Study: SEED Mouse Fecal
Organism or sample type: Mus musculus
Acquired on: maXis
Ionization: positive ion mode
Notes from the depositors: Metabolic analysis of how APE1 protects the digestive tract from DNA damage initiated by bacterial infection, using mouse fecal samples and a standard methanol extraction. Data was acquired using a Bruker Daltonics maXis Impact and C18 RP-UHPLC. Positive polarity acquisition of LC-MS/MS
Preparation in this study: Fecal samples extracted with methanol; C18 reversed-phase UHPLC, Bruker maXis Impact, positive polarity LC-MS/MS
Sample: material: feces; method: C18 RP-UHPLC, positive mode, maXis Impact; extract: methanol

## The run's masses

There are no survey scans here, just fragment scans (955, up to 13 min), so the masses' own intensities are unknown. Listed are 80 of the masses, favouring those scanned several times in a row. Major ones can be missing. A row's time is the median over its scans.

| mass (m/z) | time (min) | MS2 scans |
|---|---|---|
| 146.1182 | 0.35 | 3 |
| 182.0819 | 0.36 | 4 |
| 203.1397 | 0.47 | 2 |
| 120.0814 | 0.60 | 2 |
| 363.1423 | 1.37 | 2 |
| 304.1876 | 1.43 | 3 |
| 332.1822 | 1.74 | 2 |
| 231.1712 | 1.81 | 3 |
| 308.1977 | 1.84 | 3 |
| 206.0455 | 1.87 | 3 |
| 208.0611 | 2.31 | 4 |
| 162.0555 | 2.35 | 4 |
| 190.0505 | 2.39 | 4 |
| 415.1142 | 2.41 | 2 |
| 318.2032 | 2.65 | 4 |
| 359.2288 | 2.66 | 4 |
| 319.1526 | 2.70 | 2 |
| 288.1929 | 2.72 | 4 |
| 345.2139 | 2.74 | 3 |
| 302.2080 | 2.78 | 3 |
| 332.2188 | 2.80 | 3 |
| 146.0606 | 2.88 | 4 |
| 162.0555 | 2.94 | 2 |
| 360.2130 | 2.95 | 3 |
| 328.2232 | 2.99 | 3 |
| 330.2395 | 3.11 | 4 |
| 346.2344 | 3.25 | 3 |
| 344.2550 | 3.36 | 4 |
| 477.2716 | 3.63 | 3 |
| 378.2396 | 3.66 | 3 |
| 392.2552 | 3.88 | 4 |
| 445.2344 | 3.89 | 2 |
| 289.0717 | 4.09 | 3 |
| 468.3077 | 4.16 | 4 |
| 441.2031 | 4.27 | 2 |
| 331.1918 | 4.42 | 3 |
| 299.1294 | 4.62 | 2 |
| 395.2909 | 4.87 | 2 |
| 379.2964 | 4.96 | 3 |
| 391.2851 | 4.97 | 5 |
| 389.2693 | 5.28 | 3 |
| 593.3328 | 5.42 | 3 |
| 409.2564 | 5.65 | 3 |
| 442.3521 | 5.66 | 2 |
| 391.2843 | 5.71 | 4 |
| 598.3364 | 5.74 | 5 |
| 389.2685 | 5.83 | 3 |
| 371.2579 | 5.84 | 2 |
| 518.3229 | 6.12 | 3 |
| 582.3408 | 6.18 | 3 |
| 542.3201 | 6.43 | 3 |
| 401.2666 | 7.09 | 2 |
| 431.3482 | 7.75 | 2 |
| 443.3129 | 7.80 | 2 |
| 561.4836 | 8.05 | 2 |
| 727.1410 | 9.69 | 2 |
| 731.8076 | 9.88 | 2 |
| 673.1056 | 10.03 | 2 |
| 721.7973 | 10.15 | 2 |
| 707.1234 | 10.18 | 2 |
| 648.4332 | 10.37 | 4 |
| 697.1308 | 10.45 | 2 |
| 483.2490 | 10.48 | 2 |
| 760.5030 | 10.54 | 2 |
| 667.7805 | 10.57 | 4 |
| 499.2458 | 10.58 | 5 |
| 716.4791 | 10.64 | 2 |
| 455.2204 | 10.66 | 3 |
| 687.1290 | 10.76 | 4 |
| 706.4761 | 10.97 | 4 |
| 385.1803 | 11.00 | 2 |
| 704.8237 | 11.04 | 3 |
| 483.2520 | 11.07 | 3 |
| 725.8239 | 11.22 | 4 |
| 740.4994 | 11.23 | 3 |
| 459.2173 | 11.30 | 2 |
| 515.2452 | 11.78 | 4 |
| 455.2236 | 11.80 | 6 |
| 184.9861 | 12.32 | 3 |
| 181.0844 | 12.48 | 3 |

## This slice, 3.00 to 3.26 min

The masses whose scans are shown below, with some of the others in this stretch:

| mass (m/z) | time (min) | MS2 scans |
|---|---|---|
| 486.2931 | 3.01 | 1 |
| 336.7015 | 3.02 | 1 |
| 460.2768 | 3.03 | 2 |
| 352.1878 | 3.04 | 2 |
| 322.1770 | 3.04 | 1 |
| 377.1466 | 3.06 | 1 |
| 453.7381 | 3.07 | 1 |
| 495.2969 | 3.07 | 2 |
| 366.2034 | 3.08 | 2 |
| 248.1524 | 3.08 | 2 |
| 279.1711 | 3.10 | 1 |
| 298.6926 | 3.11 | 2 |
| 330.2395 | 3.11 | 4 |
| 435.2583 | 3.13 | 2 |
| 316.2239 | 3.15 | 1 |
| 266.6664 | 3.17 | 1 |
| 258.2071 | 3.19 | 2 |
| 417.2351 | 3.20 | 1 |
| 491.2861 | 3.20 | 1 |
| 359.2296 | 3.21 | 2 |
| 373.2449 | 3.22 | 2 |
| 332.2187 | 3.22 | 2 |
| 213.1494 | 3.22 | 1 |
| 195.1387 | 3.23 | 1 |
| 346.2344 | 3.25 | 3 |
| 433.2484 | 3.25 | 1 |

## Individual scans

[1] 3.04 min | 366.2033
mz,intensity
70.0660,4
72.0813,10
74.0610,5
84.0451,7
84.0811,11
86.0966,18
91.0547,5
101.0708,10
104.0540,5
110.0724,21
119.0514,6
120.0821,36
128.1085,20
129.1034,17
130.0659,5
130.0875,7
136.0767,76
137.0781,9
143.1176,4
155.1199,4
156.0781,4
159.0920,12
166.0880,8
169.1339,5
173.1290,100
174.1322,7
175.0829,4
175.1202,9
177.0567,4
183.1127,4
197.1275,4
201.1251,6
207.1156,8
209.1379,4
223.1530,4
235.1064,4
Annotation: C18H28N3O5+; most likely C18H27N3O5 as [M+H]+. No structure assigned. A better scan would help confirm this. Confidence 0.86.
Peak formulas, by exact mass: 235.1064: C12H15N2O3+ | 201.1251: C9H17N2O3+ | 197.1275: C10H17N2O2+ | 173.1290: C8H17N2O2+ | 169.1339: C9H17N2O+ | 166.0880: C9H12NO2+ | 159.0920: C10H11N2+ | 156.0781: C6H10N3O2+ | 155.1199: C8H15N2O+ | 136.0767: C8H10NO+ | 130.0875: C6H12NO2+ | 130.0659: C9H8N+ | 129.1034: C6H13N2O+ | 128.1085: C7H14NO+ | 120.0821: C8H10N+ | 110.0724: C5H8N3+ | 101.0708: C4H9N2O+ | 91.0547: C7H7+ | 86.0966: C5H12N+ | 84.0811: C5H10N+ | 84.0451: C4H6NO+ | 74.0610: C3H8NO+ | 72.0813: C4H10N+
Ranked candidates for C18H27N3O5 [M+H]+: Val-Thr-Phe, CC(C)C(N)C(=O)NC(C(=O)NC(Cc1ccccc1)C(=O)O)C(C)O: 0.09 | Thr-Val-Phe, CC(C)C(NC(=O)C(N)C(C)O)C(=O)NC(Cc1ccccc1)C(=O)O: 0.06 | something else: 0.85

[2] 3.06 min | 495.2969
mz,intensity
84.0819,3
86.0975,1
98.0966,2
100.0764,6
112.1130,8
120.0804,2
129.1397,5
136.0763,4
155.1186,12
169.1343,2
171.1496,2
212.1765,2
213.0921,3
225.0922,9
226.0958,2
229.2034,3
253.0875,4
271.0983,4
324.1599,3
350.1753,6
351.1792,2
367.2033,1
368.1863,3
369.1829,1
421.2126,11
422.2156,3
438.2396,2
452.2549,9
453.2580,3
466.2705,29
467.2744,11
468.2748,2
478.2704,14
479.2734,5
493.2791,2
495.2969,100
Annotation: C28H39N4O4+; most likely C28H38N4O4 as [M+H]+. No structure assigned. Confidence 0.77. Class: Macrolactams.
Peak formulas, by exact mass: 495.2969: C28H39N4O4+ precursor | 478.2704: C28H36N3O4+ | 466.2705: C27H36N3O4+ | 452.2549: C26H34N3O4+ | 438.2396: C25H32N3O4+ | 421.2126: C25H29N2O4+ | 368.1863: C22H26NO4+ | 350.1753: C22H24NO3+ | 324.1599: C20H22NO3+ | 253.0875: C16H13O3+ | 229.2034: C11H25N4O+ | 225.0922: C15H13O2+ | 213.0921: C14H13O2+ | 212.1765: C11H22N3O+ | 171.1496: C9H19N2O+ | 169.1343: C9H17N2O+ | 155.1186: C8H15N2O+ | 136.0763: C8H10NO+ | 129.1397: C7H17N2+ | 120.0804: C8H10N+ | 112.1130: C7H14N+ | 100.0764: C5H10NO+ | 98.0966: C6H12N+ | 86.0975: C5H12N+ | 84.0819: C5H10N+
Ranked candidates for C28H38N4O4 [M+H]+: O=C1CC2NCCCNCCCCN(CCCN1)C(=O)CCc1ccc(O)c(c1)Oc1ccc2cc1 (in silico): 0.17 | something else: 0.83

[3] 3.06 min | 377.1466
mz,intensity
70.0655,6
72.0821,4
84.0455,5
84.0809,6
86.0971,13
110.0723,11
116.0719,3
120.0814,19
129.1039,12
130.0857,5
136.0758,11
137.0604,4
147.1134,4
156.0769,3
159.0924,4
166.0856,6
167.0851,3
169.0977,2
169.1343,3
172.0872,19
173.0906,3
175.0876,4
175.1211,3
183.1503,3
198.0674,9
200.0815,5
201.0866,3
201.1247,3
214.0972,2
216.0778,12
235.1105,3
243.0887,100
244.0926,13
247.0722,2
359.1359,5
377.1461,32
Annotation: Tentatively Riboflavin, Cc1cc2nc3c(=O)[nH]c(=O)nc-3n(CC(O)C(O)C(O)CO)c2cc1C (C17H20N4O6, [M+H]+). Confidence 0.63.
Peak formulas, by exact mass: 377.1461: C17H21N4O6+ precursor | 359.1359: C17H19N4O5+ | 216.0778: C11H10N3O2+ | 200.0815: C11H10N3O+ | 198.0674: C11H8N3O+ | 175.0876: C10H11N2O+ | 172.0872: C10H10N3+ | 147.1134: C6H15N2O2+ | 136.0758: C8H10NO+ | 130.0857: C6H12NO2+ | 129.1039: C6H13N2O+ | 120.0814: C8H10N+ | 110.0723: C5H8N3+ | 86.0971: C5H12N+ | 84.0809: C5H10N+ | 84.0455: C4H6NO+ | 72.0821: C4H10N+ | 70.0655: C4H8N+
Ranked candidates for C17H20N4O6 [M+H]+: Riboflavin, Cc1cc2nc3c(=O)[nH]c(=O)nc-3n(CC(O)C(O)C(O)CO)c2cc1C: 0.63 | something else: 0.37

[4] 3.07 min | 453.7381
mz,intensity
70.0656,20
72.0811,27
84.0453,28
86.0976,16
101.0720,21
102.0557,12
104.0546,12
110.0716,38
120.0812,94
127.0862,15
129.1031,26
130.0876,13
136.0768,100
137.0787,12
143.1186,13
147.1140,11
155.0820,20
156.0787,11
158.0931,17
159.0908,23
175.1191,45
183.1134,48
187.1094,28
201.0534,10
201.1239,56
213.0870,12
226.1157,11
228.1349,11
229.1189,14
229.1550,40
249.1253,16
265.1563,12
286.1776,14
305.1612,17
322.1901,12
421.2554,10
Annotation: Small ions: 102.0557 C4H8NO2+, 101.0720 C4H9N2O+, 86.0976 C5H12N+, 84.0453 C4H6NO+, 72.0811 C4H10N+, 70.0656 C4H8N+. Often a marker: 86.0976 (leucine or isoleucine immonium), 84.0453 (glutamate or glutamine fragment), 70.0656 (proline immonium); isomers are possible.

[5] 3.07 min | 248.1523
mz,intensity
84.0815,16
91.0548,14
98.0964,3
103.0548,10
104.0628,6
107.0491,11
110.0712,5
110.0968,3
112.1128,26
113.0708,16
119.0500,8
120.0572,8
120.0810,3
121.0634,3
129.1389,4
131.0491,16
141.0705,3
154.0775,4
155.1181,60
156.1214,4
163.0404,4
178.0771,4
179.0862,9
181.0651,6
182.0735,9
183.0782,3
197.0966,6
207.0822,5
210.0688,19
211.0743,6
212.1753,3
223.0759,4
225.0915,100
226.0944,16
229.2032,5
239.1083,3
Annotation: Small ions: 112.1128 C7H14N+, 84.0815 C5H10N+. Often a marker: 84.0815 (lysine or pipecolate immonium); isomers are possible.

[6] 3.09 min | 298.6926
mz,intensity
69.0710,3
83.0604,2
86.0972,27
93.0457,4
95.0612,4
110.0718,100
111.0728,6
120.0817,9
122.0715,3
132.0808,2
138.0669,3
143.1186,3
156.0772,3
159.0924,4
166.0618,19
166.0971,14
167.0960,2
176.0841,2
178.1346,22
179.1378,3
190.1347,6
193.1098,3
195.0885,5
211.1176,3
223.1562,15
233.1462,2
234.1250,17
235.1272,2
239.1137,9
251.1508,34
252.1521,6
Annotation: Small ions: 86.0972 C5H12N+. Often a marker: 86.0972 (leucine or isoleucine immonium); isomers are possible.

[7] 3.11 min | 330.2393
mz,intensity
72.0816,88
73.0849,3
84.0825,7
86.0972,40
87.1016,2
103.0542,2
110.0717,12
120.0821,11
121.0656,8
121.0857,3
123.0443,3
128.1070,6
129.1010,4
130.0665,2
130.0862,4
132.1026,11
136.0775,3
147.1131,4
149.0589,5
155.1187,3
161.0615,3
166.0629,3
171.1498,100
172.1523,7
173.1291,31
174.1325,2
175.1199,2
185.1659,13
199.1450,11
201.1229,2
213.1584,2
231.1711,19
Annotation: C16H32N3O4+; most likely C16H31N3O4 as [M+H]+. No structure assigned. Confidence 0.98.
Peak formulas, by exact mass: 231.1711: C11H23N2O3+ | 199.1450: C10H19N2O2+ | 185.1659: C10H21N2O+ | 173.1291: C8H17N2O2+ | 171.1498: C9H19N2O+ | 132.1026: C6H14NO2+ | 128.1070: C7H14NO+ | 121.0656: C8H9O+ | 120.0821: C8H10N+ | 110.0717: C5H8N3+ | 86.0972: C5H12N+ | 84.0825: C5H10N+ | 72.0816: C4H10N+

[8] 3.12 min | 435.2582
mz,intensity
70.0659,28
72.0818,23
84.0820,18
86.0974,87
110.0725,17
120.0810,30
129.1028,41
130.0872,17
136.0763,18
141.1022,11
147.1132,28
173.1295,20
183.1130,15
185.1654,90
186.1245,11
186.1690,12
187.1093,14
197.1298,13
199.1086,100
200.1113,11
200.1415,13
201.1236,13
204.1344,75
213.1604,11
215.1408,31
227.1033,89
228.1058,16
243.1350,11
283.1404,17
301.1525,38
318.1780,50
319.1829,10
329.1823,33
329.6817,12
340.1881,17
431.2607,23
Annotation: Small ions: 86.0974 C5H12N+, 84.0820 C5H10N+, 72.0818 C4H10N+, 70.0659 C4H8N+. Often a marker: 86.0974 (leucine or isoleucine immonium), 84.0820 (lysine or pipecolate immonium), 70.0659 (proline immonium); isomers are possible.

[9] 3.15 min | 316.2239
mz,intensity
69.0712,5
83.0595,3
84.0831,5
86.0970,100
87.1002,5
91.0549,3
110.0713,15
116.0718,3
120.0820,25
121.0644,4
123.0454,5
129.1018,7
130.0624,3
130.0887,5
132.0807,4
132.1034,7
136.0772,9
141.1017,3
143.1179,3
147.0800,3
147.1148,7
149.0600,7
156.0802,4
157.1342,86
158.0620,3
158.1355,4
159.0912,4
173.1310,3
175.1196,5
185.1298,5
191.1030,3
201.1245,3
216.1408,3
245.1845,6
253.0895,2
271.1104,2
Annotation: C15H30N3O4+; most likely C15H29N3O4 as [M+H]+. No structure assigned. A better scan would help confirm this. Confidence 0.91.
Peak formulas, by exact mass: 245.1845: C12H25N2O3+ | 185.1298: C9H17N2O2+ | 159.0912: C10H11N2+ | 157.1342: C8H17N2O+ | 156.0802: C11H10N+ | 149.0600: C9H9O2+ | 147.1148: C6H15N2O2+ | 136.0772: C8H10NO+ | 132.1034: C6H14NO2+ | 132.0807: C9H10N+ | 129.1018: C6H13N2O+ | 123.0454: C7H7O2+ | 120.0820: C8H10N+ | 110.0713: C5H8N3+ | 86.0970: C5H12N+ | 69.0712: C5H9+

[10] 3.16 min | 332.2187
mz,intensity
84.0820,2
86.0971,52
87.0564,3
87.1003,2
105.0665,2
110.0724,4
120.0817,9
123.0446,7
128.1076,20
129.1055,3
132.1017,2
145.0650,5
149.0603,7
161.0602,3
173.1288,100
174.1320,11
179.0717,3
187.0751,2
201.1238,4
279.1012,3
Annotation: C15H30N3O5+; most likely C15H29N3O5 as [M+H]+. No structure assigned. Confidence 0.95.
Peak formulas, by exact mass: 173.1288: C8H17N2O2+ | 149.0603: C9H9O2+ | 145.0650: C10H9O+ | 128.1076: C7H14NO+ | 123.0446: C7H7O2+ | 120.0817: C8H10N+ | 110.0724: C5H8N3+ | 86.0971: C5H12N+
Ranked candidates for C15H29N3O5 [M+H]+: Ser-Ile-Ile, CCC(C)C(NC(=O)C(NC(=O)C(N)CO)C(C)CC)C(=O)O: 0.16 | Ser-Ile-Leu, CCC(C)C(NC(=O)C(N)CO)C(=O)NC(CC(C)C)C(=O)O: 0.10 | Ser-Leu-Leu, CC(C)CC(NC(=O)C(CC(C)C)NC(=O)C(N)CO)C(=O)O: 0.04 | Ser-Leu-Ile, CCC(C)C(NC(=O)C(CC(C)C)NC(=O)C(N)CO)C(=O)O: 0.04 | something else: 0.66

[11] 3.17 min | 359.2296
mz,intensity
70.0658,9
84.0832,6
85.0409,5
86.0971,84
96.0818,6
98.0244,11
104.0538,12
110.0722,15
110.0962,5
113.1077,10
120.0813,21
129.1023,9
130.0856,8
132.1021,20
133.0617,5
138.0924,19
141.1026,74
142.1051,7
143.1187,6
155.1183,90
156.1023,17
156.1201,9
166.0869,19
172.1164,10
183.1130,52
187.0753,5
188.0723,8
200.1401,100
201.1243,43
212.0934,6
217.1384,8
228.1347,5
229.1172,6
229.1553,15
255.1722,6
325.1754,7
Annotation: [M+H]+ of C16H30N4O5; a weak lead is Asn-Ile-Leu, CCC(C)C(NC(=O)C(N)CC(N)=O)C(=O)NC(CC(C)C)C(=O)O or something close to it. Confidence 0.52.
Peak formulas, by exact mass: 255.1722: C13H23N2O3+ | 229.1553: C11H21N2O3+ | 229.1172: C10H17N2O4+ | 228.1347: C10H18N3O3+ | 212.0934: C10H14NO4+ | 201.1243: C9H17N2O3+ | 200.1401: C9H18N3O2+ | 188.0723: C11H10NO2+ | 187.0753: C12H11O2+ | 183.1130: C9H15N2O2+ | 166.0869: C9H12NO2+ | 156.1023: C8H14NO2+ | 155.1183: C8H15N2O+ | 143.1187: C7H15N2O+ | 141.1026: C7H13N2O+ | 138.0924: C8H12NO+ | 133.0617: C4H9N2O3+ | 132.1021: C6H14NO2+ | 130.0856: C6H12NO2+ | 129.1023: C6H13N2O+ | 120.0813: C8H10N+ | 113.1077: C6H13N2+ | 110.0962: C7H12N+ | 110.0722: C5H8N3+ | 98.0244: C4H4NO2+ | 96.0818: C6H10N+ | 86.0971: C5H12N+ | 85.0409: C3H5N2O+ | 70.0658: C4H8N+

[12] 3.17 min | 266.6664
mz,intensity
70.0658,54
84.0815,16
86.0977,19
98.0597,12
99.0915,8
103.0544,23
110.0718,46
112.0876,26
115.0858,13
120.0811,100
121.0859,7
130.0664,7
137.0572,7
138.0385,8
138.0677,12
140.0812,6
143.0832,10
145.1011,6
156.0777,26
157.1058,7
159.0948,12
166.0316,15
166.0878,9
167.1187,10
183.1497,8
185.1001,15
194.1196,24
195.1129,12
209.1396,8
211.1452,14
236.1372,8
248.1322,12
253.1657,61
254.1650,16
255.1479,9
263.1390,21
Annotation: Unknown.

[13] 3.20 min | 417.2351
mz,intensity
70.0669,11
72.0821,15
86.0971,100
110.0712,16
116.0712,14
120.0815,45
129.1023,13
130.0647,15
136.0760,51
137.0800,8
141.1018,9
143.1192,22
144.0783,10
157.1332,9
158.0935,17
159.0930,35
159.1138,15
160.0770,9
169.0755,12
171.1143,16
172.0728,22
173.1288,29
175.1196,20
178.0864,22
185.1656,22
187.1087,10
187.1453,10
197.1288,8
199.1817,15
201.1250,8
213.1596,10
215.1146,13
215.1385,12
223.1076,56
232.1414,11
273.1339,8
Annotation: Small ions: 116.0712 C5H10NO2+, 86.0971 C5H12N+, 72.0821 C4H10N+, 70.0669 C4H8N+. Often a marker: 86.0971 (leucine or isoleucine immonium); isomers are possible.

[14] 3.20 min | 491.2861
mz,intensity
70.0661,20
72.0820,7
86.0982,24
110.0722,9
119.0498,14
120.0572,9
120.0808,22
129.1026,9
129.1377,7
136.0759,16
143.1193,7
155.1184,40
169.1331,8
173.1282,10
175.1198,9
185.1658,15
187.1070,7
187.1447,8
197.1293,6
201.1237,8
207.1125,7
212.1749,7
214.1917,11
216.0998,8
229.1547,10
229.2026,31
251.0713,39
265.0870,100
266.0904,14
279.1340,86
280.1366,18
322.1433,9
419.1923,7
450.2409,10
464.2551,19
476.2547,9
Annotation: C25H39N4O6+; most likely C25H38N4O6 as [M+H]+. No structure assigned. Confidence 0.75.
Peak formulas, by exact mass: 419.1923: C20H27N4O6+ | 322.1433: C15H20N3O5+ | 265.0870: C17H13O3+ | 251.0713: C16H11O3+ | 229.2026: C11H25N4O+ | 229.1547: C11H21N2O3+ | 216.0998: C8H14N3O4+ | 214.1917: C11H24N3O+ | 212.1749: C11H22N3O+ | 207.1125: C11H15N2O2+ | 201.1237: C9H17N2O3+ | 197.1293: C10H17N2O2+ | 187.1447: C9H19N2O2+ | 187.1070: C8H15N2O3+ | 185.1658: C10H21N2O+ | 175.1198: C6H15N4O2+ | 173.1282: C8H17N2O2+ | 169.1331: C9H17N2O+ | 155.1184: C8H15N2O+ | 143.1193: C7H15N2O+ | 136.0759: C8H10NO+ | 129.1377: C7H17N2+ | 129.1026: C6H13N2O+ | 120.0808: C8H10N+ | 120.0572: C6H6N3+ | 119.0498: C8H7O+ | 110.0722: C5H8N3+ | 86.0982: C5H12N+ | 72.0820: C4H10N+ | 70.0661: C4H8N+
Ranked candidates for C25H38N4O6 [M+H]+: CCC(C)C(N)C(=O)NC(C(=O)N1CCCC1C(=O)NC(Cc1ccc(O)cc1)C(=O)O)C(C)C (in silico): 0.06 | CC(C)CC(N)C(=O)NC(C(=O)N1CCCC1C(=O)NC(Cc1ccc(O)cc1)C(=O)O)C(C)C (in silico): 0.04 | something else: 0.90

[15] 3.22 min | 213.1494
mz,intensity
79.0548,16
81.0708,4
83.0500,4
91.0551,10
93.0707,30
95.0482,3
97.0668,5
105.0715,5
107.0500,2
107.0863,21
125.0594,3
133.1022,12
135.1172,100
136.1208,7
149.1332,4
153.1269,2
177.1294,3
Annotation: The ion is C12H21O3+. A better scan would help confirm this. Confidence 0.98.
Peak formulas, by exact mass: 149.1332: C11H17+ | 135.1172: C10H15+ | 133.1022: C10H13+ | 107.0863: C8H11+ | 105.0715: C8H9+ | 97.0668: C6H9O+ | 93.0707: C7H9+ | 91.0551: C7H7+ | 79.0548: C6H7+
Ranked candidates for C12H20O3 [M+H]+: Dihydrojasmonic Acid, CCCCCC1C(=O)CCC1CC(=O)O: 0.17 | something else: 0.83

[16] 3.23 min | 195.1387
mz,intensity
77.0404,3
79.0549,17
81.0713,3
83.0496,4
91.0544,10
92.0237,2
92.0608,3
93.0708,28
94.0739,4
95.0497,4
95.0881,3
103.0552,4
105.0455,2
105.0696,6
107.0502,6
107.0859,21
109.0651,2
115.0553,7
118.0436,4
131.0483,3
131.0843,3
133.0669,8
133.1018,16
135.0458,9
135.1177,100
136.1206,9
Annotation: The ion is C12H19O2+. A better scan would help confirm this. Confidence 0.98.
Peak formulas, by exact mass: 135.1177: C10H15+ | 133.1018: C10H13+ | 133.0669: C9H9O+ | 115.0553: C9H7+ | 107.0859: C8H11+ | 107.0502: C7H7O+ | 105.0696: C8H9+ | 103.0552: C8H7+ | 95.0497: C6H7O+ | 93.0708: C7H9+ | 91.0544: C7H7+ | 79.0549: C6H7+
Ranked candidates for C12H20O3 [M+H-H2O]+: CC(=O)OC1CC(C(C)(C)O)CC=C1C: 0.17 | (2-hydroxy-2-methyl-5-prop-1-en-2-ylcyclohexyl) acetate, C=C(C)C1CCC(C)(O)C(OC(C)=O)C1: 0.12 | something else: 0.71

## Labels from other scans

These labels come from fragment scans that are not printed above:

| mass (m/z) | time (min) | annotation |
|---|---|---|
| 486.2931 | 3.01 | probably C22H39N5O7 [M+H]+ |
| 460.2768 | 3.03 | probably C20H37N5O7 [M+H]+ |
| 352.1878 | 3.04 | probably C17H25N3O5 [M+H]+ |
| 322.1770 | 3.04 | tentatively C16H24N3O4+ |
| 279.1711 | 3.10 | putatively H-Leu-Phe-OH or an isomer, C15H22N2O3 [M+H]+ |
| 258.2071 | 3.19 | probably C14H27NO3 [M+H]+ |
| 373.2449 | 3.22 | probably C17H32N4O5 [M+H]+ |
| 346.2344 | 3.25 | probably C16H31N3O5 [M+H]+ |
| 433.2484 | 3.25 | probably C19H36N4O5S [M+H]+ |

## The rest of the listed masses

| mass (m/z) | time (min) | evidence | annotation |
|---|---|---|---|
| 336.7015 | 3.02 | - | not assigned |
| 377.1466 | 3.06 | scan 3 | tentatively Riboflavin, C17H20N4O6 [M+H]+ |
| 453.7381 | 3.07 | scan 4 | not assigned |
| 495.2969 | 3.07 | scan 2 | probably C28H38N4O4 [M+H]+ |
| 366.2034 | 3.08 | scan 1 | probably C18H27N3O5 [M+H]+ |
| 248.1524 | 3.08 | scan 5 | not assigned |
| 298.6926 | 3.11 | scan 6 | not assigned |
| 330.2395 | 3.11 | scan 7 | probably C16H31N3O4 [M+H]+ |
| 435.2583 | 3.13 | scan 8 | not assigned |
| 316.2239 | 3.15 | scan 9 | probably C15H29N3O4 [M+H]+ |
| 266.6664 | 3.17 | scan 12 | not assigned |
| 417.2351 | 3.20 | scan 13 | not assigned |
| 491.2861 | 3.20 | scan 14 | probably C25H38N4O6 [M+H]+ |
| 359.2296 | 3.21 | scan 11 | tentatively Asn-Ile-Leu or an isomer, C16H30N4O5 [M+H]+ |
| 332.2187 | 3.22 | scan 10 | probably C15H29N3O5 [M+H]+ |
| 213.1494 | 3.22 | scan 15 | probably C12H21O3+ |
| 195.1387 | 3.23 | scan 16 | probably C12H19O2+ |